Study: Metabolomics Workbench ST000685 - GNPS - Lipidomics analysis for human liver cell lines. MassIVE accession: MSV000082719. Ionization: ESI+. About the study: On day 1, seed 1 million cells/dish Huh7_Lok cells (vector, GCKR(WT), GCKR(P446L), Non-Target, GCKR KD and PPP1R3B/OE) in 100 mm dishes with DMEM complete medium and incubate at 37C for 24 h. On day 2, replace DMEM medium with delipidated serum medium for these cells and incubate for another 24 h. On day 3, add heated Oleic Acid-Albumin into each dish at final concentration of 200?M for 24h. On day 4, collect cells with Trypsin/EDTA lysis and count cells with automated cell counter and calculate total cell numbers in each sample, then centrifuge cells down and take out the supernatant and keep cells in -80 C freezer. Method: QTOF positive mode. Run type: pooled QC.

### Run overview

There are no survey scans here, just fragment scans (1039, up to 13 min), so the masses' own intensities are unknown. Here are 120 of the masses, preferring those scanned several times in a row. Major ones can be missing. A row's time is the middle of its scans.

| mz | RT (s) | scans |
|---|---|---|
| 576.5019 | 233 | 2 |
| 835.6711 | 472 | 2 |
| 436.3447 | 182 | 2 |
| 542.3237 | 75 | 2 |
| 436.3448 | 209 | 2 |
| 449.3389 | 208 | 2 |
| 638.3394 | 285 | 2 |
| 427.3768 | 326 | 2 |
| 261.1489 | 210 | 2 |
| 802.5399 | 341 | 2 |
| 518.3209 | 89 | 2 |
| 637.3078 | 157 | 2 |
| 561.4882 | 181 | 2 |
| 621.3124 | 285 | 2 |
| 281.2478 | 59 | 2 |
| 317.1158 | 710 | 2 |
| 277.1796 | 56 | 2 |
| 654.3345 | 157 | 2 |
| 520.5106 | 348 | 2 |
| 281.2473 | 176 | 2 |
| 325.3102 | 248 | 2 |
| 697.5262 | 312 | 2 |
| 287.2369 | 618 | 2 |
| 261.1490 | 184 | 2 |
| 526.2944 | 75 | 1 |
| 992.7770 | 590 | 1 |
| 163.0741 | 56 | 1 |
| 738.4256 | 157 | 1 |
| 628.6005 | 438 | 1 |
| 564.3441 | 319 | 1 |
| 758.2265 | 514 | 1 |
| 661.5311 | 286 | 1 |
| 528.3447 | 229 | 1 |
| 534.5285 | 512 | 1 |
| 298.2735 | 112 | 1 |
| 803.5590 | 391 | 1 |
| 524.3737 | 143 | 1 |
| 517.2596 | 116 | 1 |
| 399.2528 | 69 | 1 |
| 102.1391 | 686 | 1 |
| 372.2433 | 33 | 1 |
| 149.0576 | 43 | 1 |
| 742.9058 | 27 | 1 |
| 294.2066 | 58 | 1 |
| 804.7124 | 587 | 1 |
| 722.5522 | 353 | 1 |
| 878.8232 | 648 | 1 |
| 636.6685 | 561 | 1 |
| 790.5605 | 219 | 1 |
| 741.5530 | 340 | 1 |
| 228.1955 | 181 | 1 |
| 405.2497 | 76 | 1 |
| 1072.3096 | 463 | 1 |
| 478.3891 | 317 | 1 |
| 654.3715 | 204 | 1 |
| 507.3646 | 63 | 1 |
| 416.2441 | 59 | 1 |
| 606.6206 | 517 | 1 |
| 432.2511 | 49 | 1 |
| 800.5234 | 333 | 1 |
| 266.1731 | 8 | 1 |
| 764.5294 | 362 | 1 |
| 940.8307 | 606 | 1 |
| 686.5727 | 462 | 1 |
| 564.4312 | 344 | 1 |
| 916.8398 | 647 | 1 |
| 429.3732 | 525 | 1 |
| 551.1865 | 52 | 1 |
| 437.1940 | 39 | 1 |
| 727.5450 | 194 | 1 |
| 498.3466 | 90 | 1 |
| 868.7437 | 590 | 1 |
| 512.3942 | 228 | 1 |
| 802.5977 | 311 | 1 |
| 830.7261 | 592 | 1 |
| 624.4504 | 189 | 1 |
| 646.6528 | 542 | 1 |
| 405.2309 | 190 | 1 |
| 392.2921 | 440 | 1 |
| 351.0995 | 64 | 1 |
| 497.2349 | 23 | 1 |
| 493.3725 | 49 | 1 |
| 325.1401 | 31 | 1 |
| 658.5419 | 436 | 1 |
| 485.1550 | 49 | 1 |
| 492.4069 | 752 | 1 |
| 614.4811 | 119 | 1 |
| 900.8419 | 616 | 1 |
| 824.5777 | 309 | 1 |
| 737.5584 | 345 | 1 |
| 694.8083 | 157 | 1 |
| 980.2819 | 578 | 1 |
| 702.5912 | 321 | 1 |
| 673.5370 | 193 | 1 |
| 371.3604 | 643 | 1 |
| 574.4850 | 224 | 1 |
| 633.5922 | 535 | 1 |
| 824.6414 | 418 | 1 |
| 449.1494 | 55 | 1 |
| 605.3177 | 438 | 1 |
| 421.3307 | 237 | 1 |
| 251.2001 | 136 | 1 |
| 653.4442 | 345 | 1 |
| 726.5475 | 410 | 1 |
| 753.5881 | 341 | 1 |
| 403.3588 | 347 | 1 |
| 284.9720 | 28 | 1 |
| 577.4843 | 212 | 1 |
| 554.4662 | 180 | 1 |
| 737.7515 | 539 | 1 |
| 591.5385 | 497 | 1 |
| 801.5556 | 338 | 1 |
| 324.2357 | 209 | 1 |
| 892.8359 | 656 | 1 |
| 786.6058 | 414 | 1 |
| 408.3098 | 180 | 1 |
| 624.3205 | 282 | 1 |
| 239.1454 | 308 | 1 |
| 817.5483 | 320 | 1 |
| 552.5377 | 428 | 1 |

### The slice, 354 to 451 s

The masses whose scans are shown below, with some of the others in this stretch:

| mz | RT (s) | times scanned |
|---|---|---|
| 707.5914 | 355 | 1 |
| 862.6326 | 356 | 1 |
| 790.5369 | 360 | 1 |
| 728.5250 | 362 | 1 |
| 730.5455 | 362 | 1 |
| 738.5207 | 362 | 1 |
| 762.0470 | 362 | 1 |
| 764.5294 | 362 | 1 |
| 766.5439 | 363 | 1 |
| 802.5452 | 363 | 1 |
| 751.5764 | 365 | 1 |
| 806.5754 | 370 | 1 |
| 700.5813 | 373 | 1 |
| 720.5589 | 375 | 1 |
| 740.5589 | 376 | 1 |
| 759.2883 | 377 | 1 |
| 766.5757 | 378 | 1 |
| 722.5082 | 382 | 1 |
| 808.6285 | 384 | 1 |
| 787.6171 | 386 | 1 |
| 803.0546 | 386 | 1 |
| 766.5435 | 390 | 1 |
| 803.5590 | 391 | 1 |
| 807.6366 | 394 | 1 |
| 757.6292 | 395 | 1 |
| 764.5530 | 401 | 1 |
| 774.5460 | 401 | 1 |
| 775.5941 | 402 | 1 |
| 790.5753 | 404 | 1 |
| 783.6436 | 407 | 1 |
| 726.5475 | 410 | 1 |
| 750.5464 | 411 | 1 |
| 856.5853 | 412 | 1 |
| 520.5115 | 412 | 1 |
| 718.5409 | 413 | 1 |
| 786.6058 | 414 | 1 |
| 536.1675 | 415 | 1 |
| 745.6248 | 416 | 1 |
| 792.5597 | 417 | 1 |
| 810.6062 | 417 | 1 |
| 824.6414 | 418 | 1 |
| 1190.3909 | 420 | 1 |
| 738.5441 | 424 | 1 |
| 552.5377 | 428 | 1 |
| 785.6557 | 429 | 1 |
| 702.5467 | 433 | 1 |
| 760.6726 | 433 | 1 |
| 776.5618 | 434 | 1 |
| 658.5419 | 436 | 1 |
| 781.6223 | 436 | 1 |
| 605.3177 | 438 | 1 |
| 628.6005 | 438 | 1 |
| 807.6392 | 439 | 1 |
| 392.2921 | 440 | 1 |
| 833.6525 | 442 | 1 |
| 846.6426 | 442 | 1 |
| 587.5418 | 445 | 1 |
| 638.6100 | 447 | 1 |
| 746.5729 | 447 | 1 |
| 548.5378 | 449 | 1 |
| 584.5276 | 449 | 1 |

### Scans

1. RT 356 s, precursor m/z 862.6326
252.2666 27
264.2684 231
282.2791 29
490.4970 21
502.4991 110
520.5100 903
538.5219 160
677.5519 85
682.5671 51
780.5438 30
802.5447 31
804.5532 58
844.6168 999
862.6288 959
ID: C46H87NO13, seen as [M+H]+: Hex2Cer 18:1;O2/16:0.
Fragment ions: 252.2666 = C17H34N+; 264.2684 = C18H34N+; 282.2791 = C18H36NO+; 490.4970 = C33H64NO+; 502.4991 = C34H64NO+; 520.5100 = C34H66NO2+; 538.5219 = C34H68NO3+; 844.6168 = C46H86NO12+ loss of H2O; 862.6288 = precursor

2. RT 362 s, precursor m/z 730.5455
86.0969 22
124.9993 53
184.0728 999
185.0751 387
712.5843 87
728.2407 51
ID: Fragments are those of a phosphatidylcholine. Mass fits PC 32:2, C40H76NO8P, as [M+H]+. Only the total of carbons and double bonds is known.
Fragment ions: 124.9993 = C2H6O4P+; 184.0728 = C5H15NO4P+

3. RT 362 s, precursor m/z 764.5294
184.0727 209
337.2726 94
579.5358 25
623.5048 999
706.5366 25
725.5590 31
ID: Ion formula C43H75NO8P+; adduct and structure open. Class: Glycerophospholipids.
Fragment ions: 184.0727 = C5H15NO4P+; 337.2726 = C21H37O3+; 623.5048 = C41H67O4+ loss of C2H8NO4P

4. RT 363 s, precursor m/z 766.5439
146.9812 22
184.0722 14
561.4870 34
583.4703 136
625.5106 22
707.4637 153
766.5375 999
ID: C41H78NNaO8P+; most likely C41H78NO8P as [M+Na]+. No structure assigned. Class: Glycerophospholipids.
Fragment ions: 146.9812 = C2H5NaO4P+; 707.4637 = C38H69NaO8P+ loss of C3H9N; 766.5375 = precursor

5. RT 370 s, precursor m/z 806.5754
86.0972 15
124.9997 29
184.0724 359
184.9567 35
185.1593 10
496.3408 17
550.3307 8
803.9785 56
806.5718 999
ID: [M+H]+ of PC 38:6, C46H80NO8P (rule-based lipid annotation).
Fragment ions: 86.0972 = C5H12N+; 124.9997 = C2H6O4P+; 184.0724 = C5H15NO4P+; 806.5718 = precursor

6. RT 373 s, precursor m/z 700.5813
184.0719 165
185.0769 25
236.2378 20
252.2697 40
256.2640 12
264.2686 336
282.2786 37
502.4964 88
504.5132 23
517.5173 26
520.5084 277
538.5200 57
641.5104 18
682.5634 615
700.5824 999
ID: Neutral losses: H2O to 682.5634. Tentative formulas, best first: C40H78NO8+ 0.15. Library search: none.

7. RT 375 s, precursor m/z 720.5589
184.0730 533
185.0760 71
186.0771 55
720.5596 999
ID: Fragments are those of a phosphatidylcholine. Mass fits PC 31:0, C39H78NO8P, as [M+H]+.
Fragment ions: 184.0730 = C5H15NO4P+; 720.5596 = precursor

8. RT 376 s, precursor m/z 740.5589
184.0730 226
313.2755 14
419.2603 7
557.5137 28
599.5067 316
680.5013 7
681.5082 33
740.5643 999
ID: Lipid: PC O-34:4 (C42H78NO7P, [M+H]+).
Fragment ions: 184.0730 = C5H15NO4P+; 599.5067 = C39H67O4+; 740.5643 = precursor

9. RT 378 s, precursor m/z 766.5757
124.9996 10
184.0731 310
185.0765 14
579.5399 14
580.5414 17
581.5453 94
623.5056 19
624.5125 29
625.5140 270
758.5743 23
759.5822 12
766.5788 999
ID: ether phosphatidylcholine; PC O-36:5; C44H80NO7P; [M+H]+.
Fragment ions: 184.0731 = C5H15NO4P+; 580.5414 = C40H70NO+ loss of C4H11O6P; 766.5788 = precursor

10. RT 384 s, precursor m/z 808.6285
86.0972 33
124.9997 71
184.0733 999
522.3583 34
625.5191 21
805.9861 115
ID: Best ion formula, uncertain: C47H87NO7P+. Class: Glycerophospholipids.
Fragment ions: 124.9997 = C2H6O4P+; 184.0733 = C5H15NO4P+

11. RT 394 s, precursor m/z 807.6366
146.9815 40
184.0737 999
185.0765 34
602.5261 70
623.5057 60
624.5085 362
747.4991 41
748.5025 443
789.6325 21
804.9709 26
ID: A weak lead: SM 42:5;O2, C47H87N2O6P, [M+H]+.
Fragment ions: 602.5261 = C35H73NO4P+; 623.5057 = C33H72N2O6P+ loss of C14H16; 624.5085 = C37H71NO4P+ loss of C10H17NO2

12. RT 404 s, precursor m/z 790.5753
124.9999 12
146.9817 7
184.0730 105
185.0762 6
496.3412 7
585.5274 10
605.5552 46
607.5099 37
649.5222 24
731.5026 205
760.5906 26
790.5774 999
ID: Probably PC O-38:7, C46H80NO7P, as [M+H]+.
Fragment ions: 124.9999 = C2H6O4P+; 184.0730 = C5H15NO4P+; 585.5274 = C39H69O3+; 649.5222 = C43H69O4+; 731.5026 = C43H72O7P+ loss of C3H9N; 790.5774 = precursor

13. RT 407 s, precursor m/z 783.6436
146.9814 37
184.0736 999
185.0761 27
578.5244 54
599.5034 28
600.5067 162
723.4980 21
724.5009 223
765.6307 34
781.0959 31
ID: C45H88N2O6P+; most likely C45H87N2O6P as [M+H]+. No structure assigned.
Fragment ions: 578.5244 = C33H73NO4P+; 600.5067 = C35H71NO4P+ loss of C10H17NO2

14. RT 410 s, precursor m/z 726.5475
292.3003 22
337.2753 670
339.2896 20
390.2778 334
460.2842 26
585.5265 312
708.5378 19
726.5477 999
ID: [M+H]+ of PE O-36:4, C41H76NO7P.
Fragment ions: 585.5265 = C39H69O3+ loss of C2H8NO4P; 726.5477 = precursor

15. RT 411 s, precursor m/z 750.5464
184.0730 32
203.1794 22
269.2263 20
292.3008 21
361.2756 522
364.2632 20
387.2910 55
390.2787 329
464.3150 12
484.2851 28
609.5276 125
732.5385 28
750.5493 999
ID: Ion formula C43H77NO7P+; adduct and structure open. Class: Glycerophospholipids.
Fragment ions: 184.0730 = C5H15NO4P+; 203.1794 = C15H23+; 484.2851 = C25H43NO6P+; 609.5276 = C41H69O3+ loss of C2H8NO4P; 750.5493 = precursor

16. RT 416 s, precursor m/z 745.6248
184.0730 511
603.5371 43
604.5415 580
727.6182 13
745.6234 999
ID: Level 3: SM 37:1;O2 | C42H85N2O6P | [M+H]+.
Fragment ions: 184.0730 = C5H15NO4P+; 604.5415 = C35H75NO4P+ loss of C7H11NO2; 745.6234 = precursor

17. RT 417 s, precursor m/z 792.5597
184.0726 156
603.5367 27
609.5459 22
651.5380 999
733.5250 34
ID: Ion formula C45H79NO8P+; adduct and structure open. Class: Glycerophospholipids.
Fragment ions: 184.0726 = C5H15NO4P+; 651.5380 = C43H71O4+ loss of C2H8NO4P

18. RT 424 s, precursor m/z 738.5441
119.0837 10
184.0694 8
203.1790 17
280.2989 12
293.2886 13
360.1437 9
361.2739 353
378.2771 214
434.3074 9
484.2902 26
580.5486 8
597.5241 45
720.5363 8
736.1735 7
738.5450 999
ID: C42H77NO7P+; most likely C42H76NO7P as [M+H]+. No structure assigned. Class: Glycerophospholipids.
Fragment ions: 203.1790 = C15H23+; 361.2739 = C23H37O3+; 597.5241 = C40H69O3+ loss of C2H8NO4P; 738.5450 = precursor

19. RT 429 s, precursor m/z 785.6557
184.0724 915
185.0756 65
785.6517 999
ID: SM 40:2;O2, C45H89N2O6P, [M+H]+; sphingomyelin by its class-specific fragments. Sum composition; the individual chains are not resolved.
Fragment ions: 184.0724 = C5H15NO4P+; 785.6517 = precursor

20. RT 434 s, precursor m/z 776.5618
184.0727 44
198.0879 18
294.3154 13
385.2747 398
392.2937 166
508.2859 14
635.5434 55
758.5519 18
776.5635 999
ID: Ion formula C45H79NO7P+; adduct and structure open. Class: Glycerophospholipids.
Fragment ions: 184.0727 = C5H15NO4P+; 198.0879 = C6H17NO4P+; 385.2747 = C25H37O3+; 635.5434 = C43H71O3+ loss of C2H8NO4P; 758.5519 = C45H77NO6P+ loss of H2O; 776.5635 = precursor

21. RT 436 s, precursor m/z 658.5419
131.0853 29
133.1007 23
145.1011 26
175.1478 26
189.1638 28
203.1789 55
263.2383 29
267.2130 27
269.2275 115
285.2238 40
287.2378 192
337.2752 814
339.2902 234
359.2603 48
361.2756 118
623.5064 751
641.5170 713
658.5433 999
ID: Ion formula C41H72NO5+; adduct and structure open. Class: Glycerolipids.
Fragment ions: 203.1789 = C15H23+; 269.2275 = C20H29+; 287.2378 = C20H31O+; 339.2902 = C21H39O3+; 623.5064 = C41H67O4+ loss of H2O + NH3; 641.5170 = C41H69O5+ loss of NH3; 658.5433 = precursor

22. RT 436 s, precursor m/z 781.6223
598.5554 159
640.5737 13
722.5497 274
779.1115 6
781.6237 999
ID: C43H87N2NaO6P+; most likely C43H87N2O6P as [M+Na]+. No structure assigned. Class: Sphingolipids.
Fragment ions: 722.5497 = C40H78NNaO6P+ loss of C3H9N; 781.6237 = precursor

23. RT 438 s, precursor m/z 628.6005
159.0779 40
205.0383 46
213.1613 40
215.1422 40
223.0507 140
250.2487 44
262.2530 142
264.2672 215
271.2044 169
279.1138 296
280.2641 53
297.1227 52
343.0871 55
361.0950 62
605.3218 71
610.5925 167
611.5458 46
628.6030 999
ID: Tentative formulas, best first: C37H78N3O4+ 0.12. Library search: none.

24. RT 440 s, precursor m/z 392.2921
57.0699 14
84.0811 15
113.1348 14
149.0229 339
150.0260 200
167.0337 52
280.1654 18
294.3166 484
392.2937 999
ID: Ion formula C20H43NO4P+; adduct and structure open.

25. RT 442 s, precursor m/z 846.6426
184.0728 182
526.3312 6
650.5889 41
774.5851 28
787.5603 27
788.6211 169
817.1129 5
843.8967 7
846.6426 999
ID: C50H89NO7P+; most likely C50H88NO7P as [M+H]+. No structure assigned.
Fragment ions: 184.0728 = C5H15NO4P+; 774.5851 = C46H81NO6P+ loss of C4H8O; 787.5603 = C47H80O7P+ loss of C3H9N; 846.6426 = precursor

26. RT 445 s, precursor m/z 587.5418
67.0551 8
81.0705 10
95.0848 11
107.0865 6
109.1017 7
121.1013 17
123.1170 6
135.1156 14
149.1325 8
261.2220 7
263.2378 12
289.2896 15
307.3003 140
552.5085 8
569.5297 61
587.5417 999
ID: Ion C39H71O3+; neutral C39H70O3, RDBE 5; structure open.
Fragment ions: 67.0551 = C5H7+; 81.0705 = C6H9+; 95.0848 = C7H11+; 107.0865 = C8H11+; 109.1017 = C8H13+; 121.1013 = C9H13+; 135.1156 = C10H15+; 149.1325 = C11H17+; 261.2220 = C18H29O+; 263.2378 = C18H31O+; 289.2896 = C21H37+; 307.3003 = C21H39O+; 569.5297 = C39H69O2+ loss of H2O; 587.5417 = precursor

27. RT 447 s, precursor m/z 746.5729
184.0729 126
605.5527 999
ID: Ion formula C41H81NO8P+; adduct and structure open. Class: Glycerophospholipids.
Fragment ions: 184.0729 = C5H15NO4P+; 605.5527 = C39H73O4+ loss of C2H8NO4P

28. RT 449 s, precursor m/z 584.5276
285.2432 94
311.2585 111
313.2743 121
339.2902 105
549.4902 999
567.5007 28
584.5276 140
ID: C35H70NO5+; most likely C35H66O5 as [M+NH4]+. No structure assigned. Class: Glycerolipids.
Fragment ions: 285.2432 = C17H33O3+; 311.2585 = C19H35O3+; 313.2743 = C19H37O3+; 339.2902 = C21H39O3+; 549.4902 = C35H65O4+ loss of H2O + NH3; 584.5276 = precursor

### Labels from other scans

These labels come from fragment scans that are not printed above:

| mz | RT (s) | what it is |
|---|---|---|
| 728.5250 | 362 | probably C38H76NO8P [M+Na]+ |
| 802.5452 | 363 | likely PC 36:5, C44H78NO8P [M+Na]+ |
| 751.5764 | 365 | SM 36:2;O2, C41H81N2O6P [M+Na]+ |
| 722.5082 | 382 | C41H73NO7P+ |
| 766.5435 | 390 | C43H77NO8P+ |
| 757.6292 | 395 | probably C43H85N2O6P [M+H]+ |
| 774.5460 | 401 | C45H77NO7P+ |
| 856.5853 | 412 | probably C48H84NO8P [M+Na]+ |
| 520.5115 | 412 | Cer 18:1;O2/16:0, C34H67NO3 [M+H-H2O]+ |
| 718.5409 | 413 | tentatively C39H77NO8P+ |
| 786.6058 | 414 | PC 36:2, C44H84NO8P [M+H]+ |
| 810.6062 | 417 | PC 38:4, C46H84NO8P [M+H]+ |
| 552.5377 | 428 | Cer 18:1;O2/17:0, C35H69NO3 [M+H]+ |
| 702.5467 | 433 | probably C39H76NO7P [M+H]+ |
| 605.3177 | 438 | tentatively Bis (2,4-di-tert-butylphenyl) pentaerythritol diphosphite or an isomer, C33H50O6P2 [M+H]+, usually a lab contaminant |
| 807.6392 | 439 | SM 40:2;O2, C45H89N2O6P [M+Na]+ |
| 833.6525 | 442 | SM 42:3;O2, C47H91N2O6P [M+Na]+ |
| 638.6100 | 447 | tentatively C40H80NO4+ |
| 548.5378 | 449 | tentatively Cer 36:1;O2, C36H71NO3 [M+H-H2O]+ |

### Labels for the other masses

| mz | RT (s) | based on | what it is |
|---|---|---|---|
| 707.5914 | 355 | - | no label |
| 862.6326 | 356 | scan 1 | putatively Hex2Cer 18:1;O2/16:0, C46H87NO13 [M+H]+ |
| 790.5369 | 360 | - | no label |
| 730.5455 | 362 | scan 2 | PC 32:2, C40H76NO8P [M+H]+ |
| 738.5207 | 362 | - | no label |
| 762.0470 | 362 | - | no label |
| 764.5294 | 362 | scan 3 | C43H75NO8P+ |
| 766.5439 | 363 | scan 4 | probably C41H78NO8P [M+Na]+ |
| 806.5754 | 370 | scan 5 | PC 38:6, C46H80NO8P [M+H]+ |
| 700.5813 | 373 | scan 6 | no label |
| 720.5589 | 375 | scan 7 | PC 31:0, C39H78NO8P [M+H]+ |
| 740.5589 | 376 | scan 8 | PC O-34:4, C42H78NO7P [M+H]+ |
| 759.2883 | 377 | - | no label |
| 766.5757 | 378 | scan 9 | PC O-36:5, C44H80NO7P [M+H]+ |
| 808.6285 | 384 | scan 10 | tentatively C47H87NO7P+ |
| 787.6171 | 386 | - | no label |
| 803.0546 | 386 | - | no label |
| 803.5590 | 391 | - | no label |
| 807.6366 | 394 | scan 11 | tentatively SM 42:5;O2, C47H87N2O6P [M+H]+ |
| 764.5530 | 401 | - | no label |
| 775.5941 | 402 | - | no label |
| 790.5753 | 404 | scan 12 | likely PC O-38:7, C46H80NO7P [M+H]+ |
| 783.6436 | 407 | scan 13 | probably C45H87N2O6P [M+H]+ |
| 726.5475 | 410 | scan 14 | PE O-36:4, C41H76NO7P [M+H]+ |
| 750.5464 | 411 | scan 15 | C43H77NO7P+ |
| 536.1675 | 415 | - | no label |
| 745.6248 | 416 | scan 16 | SM 37:1;O2, C42H85N2O6P [M+H]+ |
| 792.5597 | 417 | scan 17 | C45H79NO8P+ |
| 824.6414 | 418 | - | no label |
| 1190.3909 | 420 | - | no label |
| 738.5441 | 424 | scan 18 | probably C42H76NO7P [M+H]+ |
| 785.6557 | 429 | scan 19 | SM 40:2;O2, C45H89N2O6P [M+H]+ |
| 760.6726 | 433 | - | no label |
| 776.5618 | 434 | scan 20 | C45H79NO7P+ |
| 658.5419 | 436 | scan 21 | C41H72NO5+ |
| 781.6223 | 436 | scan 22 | probably C43H87N2O6P [M+Na]+ |
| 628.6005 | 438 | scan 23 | no label |
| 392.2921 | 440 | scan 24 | probably C20H43NO4P+ |
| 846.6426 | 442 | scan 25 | probably C50H88NO7P [M+H]+ |
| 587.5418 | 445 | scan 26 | C39H71O3+ |
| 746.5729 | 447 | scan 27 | C41H81NO8P+ |
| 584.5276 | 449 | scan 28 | probably C35H66O5 [M+NH4]+ |